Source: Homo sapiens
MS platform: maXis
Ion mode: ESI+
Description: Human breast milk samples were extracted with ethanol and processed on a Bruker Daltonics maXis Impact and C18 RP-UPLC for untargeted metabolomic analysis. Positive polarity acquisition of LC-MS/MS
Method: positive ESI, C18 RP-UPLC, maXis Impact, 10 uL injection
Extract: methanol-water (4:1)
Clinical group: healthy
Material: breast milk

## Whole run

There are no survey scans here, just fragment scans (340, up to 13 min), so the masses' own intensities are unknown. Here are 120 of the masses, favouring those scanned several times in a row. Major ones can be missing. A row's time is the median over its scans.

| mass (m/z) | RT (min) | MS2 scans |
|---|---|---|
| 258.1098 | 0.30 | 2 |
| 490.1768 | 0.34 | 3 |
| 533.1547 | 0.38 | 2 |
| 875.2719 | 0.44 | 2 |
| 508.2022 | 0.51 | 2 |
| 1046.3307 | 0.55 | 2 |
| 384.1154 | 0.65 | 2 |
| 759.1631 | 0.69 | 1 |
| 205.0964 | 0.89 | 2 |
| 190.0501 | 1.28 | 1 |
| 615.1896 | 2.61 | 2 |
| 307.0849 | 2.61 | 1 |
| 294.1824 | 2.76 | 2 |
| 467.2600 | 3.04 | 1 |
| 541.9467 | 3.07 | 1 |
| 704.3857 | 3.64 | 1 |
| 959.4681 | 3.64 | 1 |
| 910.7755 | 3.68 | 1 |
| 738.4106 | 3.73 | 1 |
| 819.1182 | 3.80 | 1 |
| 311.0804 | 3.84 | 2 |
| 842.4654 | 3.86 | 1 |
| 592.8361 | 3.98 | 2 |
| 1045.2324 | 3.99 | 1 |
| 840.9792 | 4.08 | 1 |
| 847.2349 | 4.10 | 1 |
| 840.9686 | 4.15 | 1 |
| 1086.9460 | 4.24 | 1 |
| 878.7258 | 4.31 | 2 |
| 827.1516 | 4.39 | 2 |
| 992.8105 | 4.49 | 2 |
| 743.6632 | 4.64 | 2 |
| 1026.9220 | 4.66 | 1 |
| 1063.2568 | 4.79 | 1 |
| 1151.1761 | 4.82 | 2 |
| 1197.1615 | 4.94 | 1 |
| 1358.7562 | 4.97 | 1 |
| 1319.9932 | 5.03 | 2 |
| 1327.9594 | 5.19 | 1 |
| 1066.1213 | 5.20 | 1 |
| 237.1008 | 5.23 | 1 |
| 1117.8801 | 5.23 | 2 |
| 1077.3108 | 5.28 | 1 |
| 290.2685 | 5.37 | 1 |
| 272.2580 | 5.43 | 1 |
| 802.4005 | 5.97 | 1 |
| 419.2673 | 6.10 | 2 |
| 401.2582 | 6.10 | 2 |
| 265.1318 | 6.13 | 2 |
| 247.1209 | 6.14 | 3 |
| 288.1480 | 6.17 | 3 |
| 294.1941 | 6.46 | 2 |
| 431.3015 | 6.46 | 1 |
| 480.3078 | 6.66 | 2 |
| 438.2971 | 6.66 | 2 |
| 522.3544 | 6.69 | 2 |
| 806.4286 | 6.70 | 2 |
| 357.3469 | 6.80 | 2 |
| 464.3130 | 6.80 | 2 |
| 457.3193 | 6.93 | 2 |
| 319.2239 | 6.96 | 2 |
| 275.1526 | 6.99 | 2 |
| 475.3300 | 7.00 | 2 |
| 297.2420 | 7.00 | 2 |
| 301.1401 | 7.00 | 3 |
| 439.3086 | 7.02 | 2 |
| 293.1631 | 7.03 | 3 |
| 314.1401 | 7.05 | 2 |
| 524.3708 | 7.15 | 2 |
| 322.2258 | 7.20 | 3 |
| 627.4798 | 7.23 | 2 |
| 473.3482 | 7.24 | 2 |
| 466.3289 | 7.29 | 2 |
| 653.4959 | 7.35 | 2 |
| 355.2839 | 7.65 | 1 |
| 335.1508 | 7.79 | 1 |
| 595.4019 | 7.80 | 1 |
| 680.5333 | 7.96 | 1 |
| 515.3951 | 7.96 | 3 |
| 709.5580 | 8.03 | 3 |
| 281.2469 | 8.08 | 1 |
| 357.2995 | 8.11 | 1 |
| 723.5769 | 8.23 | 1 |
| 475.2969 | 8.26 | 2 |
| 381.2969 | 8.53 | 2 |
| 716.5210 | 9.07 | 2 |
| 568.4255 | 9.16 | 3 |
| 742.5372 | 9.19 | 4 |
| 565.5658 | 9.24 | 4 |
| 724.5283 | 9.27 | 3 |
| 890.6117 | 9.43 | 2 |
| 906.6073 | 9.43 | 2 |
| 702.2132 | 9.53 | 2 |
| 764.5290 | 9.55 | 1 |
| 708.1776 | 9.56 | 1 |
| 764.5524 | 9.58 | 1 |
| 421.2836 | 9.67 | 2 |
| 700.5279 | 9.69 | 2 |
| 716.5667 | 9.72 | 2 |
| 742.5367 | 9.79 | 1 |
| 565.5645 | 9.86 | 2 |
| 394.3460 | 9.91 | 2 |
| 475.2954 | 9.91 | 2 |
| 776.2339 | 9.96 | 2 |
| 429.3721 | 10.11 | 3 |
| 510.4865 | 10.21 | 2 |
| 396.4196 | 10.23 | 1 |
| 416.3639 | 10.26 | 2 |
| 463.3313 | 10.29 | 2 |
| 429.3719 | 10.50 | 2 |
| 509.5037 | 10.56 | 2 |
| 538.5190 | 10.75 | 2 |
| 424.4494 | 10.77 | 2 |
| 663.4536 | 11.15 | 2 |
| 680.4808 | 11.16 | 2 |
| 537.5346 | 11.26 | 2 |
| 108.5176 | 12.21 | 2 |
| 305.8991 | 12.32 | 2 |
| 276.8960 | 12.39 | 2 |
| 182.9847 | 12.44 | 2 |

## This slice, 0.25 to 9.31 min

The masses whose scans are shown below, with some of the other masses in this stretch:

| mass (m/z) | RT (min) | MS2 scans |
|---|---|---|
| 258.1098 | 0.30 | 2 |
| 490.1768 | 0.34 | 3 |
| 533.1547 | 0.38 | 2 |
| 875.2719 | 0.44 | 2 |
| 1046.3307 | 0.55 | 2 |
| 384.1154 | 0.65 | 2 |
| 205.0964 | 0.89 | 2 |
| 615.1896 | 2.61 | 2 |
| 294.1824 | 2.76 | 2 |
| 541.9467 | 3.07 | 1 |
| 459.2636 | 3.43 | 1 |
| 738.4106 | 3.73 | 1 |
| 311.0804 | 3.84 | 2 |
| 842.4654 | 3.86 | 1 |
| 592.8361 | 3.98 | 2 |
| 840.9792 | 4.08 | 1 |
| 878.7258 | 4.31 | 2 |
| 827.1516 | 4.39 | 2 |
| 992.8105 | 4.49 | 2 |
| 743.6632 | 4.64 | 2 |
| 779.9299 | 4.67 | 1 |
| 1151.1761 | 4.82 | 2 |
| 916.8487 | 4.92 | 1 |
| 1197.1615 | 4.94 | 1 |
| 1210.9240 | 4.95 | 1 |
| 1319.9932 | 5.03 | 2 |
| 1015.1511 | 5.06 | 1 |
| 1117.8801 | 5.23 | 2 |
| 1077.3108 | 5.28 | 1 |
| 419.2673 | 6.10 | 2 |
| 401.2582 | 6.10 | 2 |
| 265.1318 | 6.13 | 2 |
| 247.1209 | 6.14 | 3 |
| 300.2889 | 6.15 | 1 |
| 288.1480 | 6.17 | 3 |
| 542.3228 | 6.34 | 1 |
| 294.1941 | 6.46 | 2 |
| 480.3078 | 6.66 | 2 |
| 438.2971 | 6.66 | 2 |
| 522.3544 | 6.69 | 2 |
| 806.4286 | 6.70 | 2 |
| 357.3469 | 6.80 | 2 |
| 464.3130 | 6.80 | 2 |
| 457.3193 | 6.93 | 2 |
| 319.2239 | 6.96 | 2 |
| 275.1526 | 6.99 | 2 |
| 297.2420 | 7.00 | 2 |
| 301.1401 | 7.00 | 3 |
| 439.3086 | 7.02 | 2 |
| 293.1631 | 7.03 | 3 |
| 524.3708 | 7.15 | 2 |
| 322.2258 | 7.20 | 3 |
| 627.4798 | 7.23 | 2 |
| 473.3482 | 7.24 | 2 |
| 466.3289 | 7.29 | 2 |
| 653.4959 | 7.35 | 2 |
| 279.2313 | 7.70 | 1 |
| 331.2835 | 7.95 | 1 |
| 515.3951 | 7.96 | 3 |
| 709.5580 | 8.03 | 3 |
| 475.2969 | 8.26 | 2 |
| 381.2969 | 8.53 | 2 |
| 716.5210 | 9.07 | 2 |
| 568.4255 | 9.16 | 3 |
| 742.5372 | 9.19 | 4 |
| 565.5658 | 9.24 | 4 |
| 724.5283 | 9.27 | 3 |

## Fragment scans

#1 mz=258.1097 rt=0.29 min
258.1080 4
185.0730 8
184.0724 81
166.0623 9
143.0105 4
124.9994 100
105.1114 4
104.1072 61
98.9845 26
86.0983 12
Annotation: C8H20NO6P, seen as [M+H]+. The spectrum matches Glycero-3-phosphocholine, C[N+](C)(C)CCOP(=O)([O-])OCC(O)CO (MSI level 2).
Annotated peaks:
- m/z 258.1080 C8H21NO6P+ (precursor)
- m/z 184.0724 C5H15NO4P+ phosphocholine head group
- m/z 166.0623 C5H13NO3P+ from *P(=O)([O-])OCC[N+](C)(C)C
- m/z 124.9994 C2H6O4P+
- m/z 104.1072 C5H14NO+ choline
- m/z 98.9845 H4O4P+

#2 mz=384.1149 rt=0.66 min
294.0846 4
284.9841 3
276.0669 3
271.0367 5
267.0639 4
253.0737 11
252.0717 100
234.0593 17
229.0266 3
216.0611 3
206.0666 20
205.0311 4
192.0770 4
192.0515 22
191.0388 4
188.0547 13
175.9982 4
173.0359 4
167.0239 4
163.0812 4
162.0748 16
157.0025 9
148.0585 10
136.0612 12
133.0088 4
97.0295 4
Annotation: Formula C14H17N5O8, ion [M+H]+. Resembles S-N6-succinyladenosine (O=C(O)CC(Nc1ncnc2c1ncn2C1OC(CO)C(O)C1O)C(=O)O) but not peak for peak; possibly an isomer.
Annotated peaks:
- m/z 188.0547 C7H10NO5+

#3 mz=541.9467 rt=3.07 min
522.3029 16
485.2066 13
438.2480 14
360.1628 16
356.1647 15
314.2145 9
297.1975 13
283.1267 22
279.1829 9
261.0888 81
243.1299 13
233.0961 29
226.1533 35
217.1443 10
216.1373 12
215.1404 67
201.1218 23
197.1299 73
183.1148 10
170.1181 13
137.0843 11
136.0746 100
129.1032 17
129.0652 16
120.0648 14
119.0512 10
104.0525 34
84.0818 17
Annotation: Fragments with one fitting formula: 170.1181 C9H16NO2+, 129.1032 C6H13N2O+, 129.0652 C5H9N2O2+, 120.0648 C4H10NO3+, 84.0818 C5H10N+. No confident formula. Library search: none.

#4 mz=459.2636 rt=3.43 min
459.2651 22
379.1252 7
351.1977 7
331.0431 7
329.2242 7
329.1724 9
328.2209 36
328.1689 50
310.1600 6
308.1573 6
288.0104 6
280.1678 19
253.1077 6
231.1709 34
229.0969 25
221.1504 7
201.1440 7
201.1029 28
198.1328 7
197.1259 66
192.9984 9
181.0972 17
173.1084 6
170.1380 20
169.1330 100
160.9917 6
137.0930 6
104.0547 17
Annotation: Likely formula C21H38N4O5S ([M+H]+, ion C21H39N4O5S+). Class: Carboxylic acids and derivatives.
Annotated peaks:
- m/z 459.2651 C21H39N4O5S+ (precursor)
- m/z 328.2209 C16H30N3O4+
- m/z 328.1689 C15H26N3O3S+
- m/z 253.1077 C13H17O5+
- m/z 231.1709 C11H23N2O3+
- m/z 221.1504 C9H21N2O4+
- m/z 201.1029 C12H13N2O+
- m/z 181.0972 C9H13N2O2+
- m/z 173.1084 C11H13N2+
- m/z 169.1330 C9H17N2O+
- m/z 137.0930 C4H13N2O3+
Candidates for C21H38N4O5S [M+H]+, with the chance of each:
- CSCCC(N)C(=O)N1CCCC1C(=O)NC(C(=O)NC(CC(C)C)C(=O)O)C(C)C (in silico) (14%)
- CCC(C)C(NC(=O)C(NC(=O)C1CCCN1C(=O)C(N)CCSC)C(C)C)C(=O)O (in silico) (9%)
- other (77%)

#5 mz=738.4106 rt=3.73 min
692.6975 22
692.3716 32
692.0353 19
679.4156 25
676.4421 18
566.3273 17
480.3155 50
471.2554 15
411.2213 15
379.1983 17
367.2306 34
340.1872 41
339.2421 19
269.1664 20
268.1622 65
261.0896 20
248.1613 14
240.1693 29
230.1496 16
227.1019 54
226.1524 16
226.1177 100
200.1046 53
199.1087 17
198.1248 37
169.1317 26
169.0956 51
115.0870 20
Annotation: Precursor loses C2H6O to 692.3716. Fragments with one fitting formula: 115.0870 C5H11N2O+. No confident formula. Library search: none.

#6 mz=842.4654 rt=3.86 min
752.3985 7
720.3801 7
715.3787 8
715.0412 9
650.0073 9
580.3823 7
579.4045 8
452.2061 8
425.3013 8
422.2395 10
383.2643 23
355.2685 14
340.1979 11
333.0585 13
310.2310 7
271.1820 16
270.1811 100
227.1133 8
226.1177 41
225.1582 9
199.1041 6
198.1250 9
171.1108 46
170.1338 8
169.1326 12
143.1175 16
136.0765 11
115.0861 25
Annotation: Fragments with one fitting formula: 136.0765 C8H10NO+, 115.0861 C5H11N2O+. No confident formula. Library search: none.

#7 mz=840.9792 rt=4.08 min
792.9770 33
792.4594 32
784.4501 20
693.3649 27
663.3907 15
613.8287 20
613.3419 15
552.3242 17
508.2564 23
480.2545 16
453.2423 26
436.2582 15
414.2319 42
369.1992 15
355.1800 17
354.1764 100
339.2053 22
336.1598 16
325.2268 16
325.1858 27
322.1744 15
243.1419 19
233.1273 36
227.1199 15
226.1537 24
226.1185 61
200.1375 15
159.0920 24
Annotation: Precursor loses CH4S to 792.9770. No confident formula. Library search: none.

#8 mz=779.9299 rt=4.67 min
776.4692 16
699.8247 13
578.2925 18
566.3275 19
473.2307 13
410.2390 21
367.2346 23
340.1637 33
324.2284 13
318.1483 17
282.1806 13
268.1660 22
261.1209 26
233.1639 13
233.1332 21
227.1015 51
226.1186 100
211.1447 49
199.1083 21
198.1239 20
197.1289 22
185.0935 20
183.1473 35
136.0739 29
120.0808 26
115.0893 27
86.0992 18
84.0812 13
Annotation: Fragments with one fitting formula: 120.0808 C8H10N+, 84.0812 C5H10N+. No confident formula. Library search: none.

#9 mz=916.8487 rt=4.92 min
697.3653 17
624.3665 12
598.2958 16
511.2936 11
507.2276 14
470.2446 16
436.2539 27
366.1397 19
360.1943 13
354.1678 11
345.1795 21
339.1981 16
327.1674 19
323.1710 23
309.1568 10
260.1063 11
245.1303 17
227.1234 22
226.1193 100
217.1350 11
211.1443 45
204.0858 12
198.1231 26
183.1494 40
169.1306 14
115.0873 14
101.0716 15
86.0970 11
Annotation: Fragments with one fitting formula: 115.0873 C5H11N2O+, 101.0716 C4H9N2O+, 86.0970 C5H12N+. No confident formula. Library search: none.

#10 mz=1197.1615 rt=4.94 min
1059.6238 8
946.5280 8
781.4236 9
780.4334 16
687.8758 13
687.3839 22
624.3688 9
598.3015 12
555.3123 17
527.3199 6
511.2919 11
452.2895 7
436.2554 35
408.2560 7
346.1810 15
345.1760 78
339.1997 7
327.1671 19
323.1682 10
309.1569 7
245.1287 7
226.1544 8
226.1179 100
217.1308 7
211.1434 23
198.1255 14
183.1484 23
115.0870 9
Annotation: Fragments with one fitting formula: 115.0870 C5H11N2O+. No confident formula. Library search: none.

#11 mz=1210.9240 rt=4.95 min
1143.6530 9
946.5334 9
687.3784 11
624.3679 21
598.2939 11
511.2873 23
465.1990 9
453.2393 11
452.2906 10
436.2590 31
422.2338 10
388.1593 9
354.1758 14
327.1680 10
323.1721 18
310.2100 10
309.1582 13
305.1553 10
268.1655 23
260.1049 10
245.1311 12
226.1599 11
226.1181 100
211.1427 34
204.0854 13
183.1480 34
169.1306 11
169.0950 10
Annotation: No confident formula. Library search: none.

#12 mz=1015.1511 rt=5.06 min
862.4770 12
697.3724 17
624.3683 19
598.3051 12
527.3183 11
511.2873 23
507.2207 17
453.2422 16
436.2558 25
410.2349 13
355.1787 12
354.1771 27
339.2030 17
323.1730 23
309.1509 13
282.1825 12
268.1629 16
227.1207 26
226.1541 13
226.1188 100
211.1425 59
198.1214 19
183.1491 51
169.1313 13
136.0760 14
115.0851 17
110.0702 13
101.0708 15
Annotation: Fragments with one fitting formula: 136.0760 C8H10NO+, 101.0708 C4H9N2O+. No confident formula. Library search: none.

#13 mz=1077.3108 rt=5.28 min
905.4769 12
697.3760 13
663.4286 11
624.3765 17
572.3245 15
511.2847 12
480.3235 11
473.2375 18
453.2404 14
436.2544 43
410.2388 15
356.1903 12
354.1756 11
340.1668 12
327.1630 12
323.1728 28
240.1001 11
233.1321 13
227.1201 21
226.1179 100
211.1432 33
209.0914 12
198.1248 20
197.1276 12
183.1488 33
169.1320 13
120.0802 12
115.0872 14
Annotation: Fragments with one fitting formula: 120.0802 C8H10N+, 115.0872 C5H11N2O+. No confident formula. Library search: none.

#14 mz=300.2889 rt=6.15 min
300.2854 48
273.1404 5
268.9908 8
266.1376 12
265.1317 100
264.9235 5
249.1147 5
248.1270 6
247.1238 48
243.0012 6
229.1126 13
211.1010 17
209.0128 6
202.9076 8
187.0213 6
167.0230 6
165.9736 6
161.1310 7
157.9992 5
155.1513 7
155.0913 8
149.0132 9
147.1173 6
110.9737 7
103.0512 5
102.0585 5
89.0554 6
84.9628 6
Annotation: Best ion formula, uncertain: C18H38NO2+. Much of the strong signal is not assigned to this ion.

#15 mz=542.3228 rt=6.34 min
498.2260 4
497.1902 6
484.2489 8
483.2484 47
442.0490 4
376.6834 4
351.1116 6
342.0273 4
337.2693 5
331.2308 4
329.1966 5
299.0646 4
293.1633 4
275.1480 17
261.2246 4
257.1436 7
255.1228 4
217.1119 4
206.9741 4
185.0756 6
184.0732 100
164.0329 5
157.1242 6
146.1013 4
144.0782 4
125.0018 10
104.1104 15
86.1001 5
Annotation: Composition C26H50NNaO7P+; not identified further.
Annotated peaks:
- m/z 483.2484 C23H41NaO7P+
- m/z 337.2693 C19H38NaO3+
- m/z 299.0646 C11H17NaO6P+
- m/z 144.0782 C8H11NNa+

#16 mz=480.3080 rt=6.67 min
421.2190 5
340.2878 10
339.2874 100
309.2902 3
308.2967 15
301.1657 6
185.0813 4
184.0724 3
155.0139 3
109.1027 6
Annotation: LPE 18:1, C23H46NO7P, [M+H]+; lysophosphatidylethanolamine by its class-specific fragments. Double-bond position and branching are not determined.
Annotated peaks:
- m/z 339.2874 C21H39O3+
- m/z 308.2967 C20H38NO+

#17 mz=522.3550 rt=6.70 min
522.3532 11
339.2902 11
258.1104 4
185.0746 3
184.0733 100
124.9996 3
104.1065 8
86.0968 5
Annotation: Fragments are those of a lysophosphatidylcholine. Mass fits LPC 18:1, C26H52NO7P, as [M+H]+. The chain is known only by its carbons and double bonds.
Annotated peaks:
- m/z 522.3532 C26H53NO7P+ (precursor)
- m/z 339.2902 C21H39O3+
- m/z 184.0733 C5H15NO4P+
- m/z 104.1065 C5H14NO+
- m/z 86.0968 C5H12N+

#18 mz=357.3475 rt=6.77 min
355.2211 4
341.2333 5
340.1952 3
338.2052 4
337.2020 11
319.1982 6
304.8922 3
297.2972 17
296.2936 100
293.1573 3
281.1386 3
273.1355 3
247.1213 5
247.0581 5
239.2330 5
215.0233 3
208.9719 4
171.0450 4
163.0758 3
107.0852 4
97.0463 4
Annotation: Tentatively 3-(hexadecanoylamino)-N,N-dimethylpropan-1-amine oxide, CCCCCCCCCCCCCCCC(=O)NCCC[N+](C)(C)[O-] or a related isomer (C21H44N2O2, [M+H]+). A better scan would help confirm this.
Annotated peaks:
- m/z 296.2936 C19H38NO+

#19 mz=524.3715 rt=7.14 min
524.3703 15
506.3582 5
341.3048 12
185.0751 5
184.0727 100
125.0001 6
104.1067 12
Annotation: [M+H]+ of LPC 18:0, C26H54NO7P (rule-based lipid annotation).
Annotated peaks:
- m/z 524.3703 C26H55NO7P+ (precursor)
- m/z 506.3582 C26H53NO6P+
- m/z 341.3048 C21H41O3+
- m/z 184.0727 C5H15NO4P+
- m/z 125.0001 C2H6O4P+
- m/z 104.1067 C5H14NO+

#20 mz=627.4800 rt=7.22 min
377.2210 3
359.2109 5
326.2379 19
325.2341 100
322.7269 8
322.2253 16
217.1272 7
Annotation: Composition C34H68NaO8+; not identified further. Class: Glycerolipids.
Annotated peaks:
- m/z 325.2341 C17H34NaO4+

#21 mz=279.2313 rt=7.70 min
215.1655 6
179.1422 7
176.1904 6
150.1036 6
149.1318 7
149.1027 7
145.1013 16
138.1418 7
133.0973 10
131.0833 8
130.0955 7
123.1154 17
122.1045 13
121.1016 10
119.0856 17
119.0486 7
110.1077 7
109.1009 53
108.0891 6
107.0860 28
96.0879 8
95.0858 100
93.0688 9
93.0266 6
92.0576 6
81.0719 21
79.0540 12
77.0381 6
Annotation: Composition C18H31O2+; not identified further.
Annotated peaks:
- m/z 179.1422 C12H19O+
- m/z 149.1318 C11H17+
- m/z 145.1013 C11H13+
- m/z 121.1016 C9H13+
- m/z 119.0856 C9H11+
- m/z 119.0486 C8H7O+
- m/z 109.1009 C8H13+
- m/z 107.0860 C8H11+
- m/z 95.0858 C7H11+
- m/z 79.0540 C6H7+
- m/z 77.0381 C6H5+

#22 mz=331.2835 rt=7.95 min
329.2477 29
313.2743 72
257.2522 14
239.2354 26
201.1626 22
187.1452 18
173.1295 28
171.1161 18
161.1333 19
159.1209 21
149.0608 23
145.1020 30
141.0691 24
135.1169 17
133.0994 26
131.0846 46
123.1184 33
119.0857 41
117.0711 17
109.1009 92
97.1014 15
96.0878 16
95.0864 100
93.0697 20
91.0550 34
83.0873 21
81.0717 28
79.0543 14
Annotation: Likely formula C19H38O4 ([M+H]+, ion C19H39O4+).
Annotated peaks:
- m/z 313.2743 C19H37O3+
- m/z 239.2354 C16H31O+
- m/z 161.1333 C12H17+
- m/z 145.1020 C11H13+
- m/z 135.1169 C10H15+
- m/z 131.0846 C10H11+
- m/z 119.0857 C9H11+
- m/z 109.1009 C8H13+
- m/z 97.1014 C7H13+
- m/z 95.0864 C7H11+
- m/z 93.0697 C7H9+
- m/z 91.0550 C7H7+
- m/z 79.0543 C6H7+

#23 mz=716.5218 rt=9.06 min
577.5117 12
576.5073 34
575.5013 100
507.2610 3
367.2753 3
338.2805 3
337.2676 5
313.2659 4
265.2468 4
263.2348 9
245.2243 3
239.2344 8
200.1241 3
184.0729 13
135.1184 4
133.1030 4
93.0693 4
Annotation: Composition C39H75NO8P+; not identified further.
Annotated peaks:
- m/z 575.5013 C37H67O4+
- m/z 184.0729 C5H15NO4P+

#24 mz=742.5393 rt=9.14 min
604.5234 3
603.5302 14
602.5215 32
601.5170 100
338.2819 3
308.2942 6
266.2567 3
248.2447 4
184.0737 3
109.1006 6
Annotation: phosphatidylethanolamine; PE 36:3; C41H76NO8P; [M+H]+. Only the total of carbons and double bonds is known.
Annotated peaks:
- m/z 601.5170 C39H69O4+
- m/z 308.2942 C20H38NO+
- m/z 109.1006 C8H13+

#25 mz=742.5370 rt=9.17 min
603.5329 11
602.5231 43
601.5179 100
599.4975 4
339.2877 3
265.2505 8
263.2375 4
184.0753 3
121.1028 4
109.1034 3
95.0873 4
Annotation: phosphatidylethanolamine; PE 36:3; C41H76NO8P; [M+H]+. Sum composition; the individual chains are not resolved.
Annotated peaks:
- m/z 603.5329 C39H71O4+
- m/z 601.5179 C39H69O4+

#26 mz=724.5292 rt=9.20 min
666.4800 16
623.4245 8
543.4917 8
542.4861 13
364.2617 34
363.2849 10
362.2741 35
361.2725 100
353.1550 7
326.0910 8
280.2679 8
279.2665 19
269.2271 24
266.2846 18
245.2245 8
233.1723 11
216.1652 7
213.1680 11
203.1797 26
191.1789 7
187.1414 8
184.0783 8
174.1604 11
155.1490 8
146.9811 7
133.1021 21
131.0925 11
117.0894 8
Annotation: Composition C41H75NO7P+; not identified further.
Annotated peaks:
- m/z 361.2725 C23H37O3+
- m/z 279.2665 C19H35O+
- m/z 269.2271 C20H29+
- m/z 266.2846 C18H36N+
- m/z 203.1797 C15H23+
- m/z 191.1789 C14H23+
- m/z 133.1021 C10H13+

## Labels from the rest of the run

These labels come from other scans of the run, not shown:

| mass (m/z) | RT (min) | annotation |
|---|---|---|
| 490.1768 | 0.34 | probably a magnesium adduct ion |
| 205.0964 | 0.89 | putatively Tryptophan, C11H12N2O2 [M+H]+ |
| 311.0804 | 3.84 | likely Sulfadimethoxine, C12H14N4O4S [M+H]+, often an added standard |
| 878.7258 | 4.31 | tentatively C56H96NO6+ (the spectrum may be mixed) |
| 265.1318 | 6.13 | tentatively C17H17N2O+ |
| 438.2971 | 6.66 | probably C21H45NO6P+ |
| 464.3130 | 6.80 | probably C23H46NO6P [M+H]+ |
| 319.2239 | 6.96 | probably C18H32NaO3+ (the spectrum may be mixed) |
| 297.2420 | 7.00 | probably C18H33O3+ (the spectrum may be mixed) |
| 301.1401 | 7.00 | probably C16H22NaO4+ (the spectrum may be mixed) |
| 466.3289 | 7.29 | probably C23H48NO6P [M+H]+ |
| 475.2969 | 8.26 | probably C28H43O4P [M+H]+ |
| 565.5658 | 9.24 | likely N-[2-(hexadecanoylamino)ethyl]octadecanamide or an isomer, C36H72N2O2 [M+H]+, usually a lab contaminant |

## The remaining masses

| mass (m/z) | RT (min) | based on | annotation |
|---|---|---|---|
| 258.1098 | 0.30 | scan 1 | putatively Glycero-3-phosphocholine, C8H20NO6P [M+H]+ |
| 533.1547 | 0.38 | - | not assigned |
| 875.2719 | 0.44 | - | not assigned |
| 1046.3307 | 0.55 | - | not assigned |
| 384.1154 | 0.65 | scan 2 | tentatively S-N6-succinyladenosine or an isomer, C14H17N5O8 [M+H]+ |
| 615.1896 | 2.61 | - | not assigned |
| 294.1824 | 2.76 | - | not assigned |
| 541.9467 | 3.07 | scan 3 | not assigned |
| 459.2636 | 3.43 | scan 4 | probably C21H38N4O5S [M+H]+ |
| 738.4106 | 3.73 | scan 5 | not assigned |
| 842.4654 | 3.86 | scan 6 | not assigned |
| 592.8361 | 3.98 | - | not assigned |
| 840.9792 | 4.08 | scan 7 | not assigned |
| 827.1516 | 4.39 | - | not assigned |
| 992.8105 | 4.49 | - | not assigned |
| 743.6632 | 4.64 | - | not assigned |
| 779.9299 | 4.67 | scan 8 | not assigned |
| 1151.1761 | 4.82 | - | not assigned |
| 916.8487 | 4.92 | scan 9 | not assigned |
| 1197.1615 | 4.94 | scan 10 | not assigned |
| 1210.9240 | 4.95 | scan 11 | not assigned |
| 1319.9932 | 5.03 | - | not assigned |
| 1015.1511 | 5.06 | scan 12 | not assigned |
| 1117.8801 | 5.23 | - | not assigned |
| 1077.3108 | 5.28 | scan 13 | not assigned |
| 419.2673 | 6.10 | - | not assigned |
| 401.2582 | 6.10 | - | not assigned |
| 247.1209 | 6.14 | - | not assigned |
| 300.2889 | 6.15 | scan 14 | tentatively C18H38NO2+ (the spectrum may be mixed) |
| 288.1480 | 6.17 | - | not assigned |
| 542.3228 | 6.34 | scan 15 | C26H50NNaO7P+ |
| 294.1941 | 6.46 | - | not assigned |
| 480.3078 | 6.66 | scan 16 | LPE 18:1, C23H46NO7P [M+H]+ |
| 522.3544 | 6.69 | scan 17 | LPC 18:1, C26H52NO7P [M+H]+ |
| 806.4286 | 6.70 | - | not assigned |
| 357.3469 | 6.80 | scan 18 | tentatively 3-(hexadecanoylamino)-N,N-dimethylpropan-1-amine oxide or an isomer, C21H44N2O2 [M+H]+, usually a lab contaminant |
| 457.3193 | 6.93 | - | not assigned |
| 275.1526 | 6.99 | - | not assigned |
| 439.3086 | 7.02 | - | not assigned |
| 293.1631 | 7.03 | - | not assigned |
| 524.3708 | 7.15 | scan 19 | LPC 18:0, C26H54NO7P [M+H]+ |
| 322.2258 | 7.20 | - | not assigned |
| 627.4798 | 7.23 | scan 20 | C34H68NaO8+ |
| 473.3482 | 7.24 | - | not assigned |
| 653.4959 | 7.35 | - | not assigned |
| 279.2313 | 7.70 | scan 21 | C18H31O2+ |
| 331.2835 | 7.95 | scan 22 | probably C19H38O4 [M+H]+ |
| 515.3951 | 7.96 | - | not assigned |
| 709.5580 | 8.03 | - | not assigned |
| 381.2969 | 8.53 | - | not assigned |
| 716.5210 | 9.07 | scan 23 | C39H75NO8P+ |
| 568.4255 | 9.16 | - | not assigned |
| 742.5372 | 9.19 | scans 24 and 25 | PE 36:3, C41H76NO8P [M+H]+ |
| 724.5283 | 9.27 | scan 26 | C41H75NO7P+ |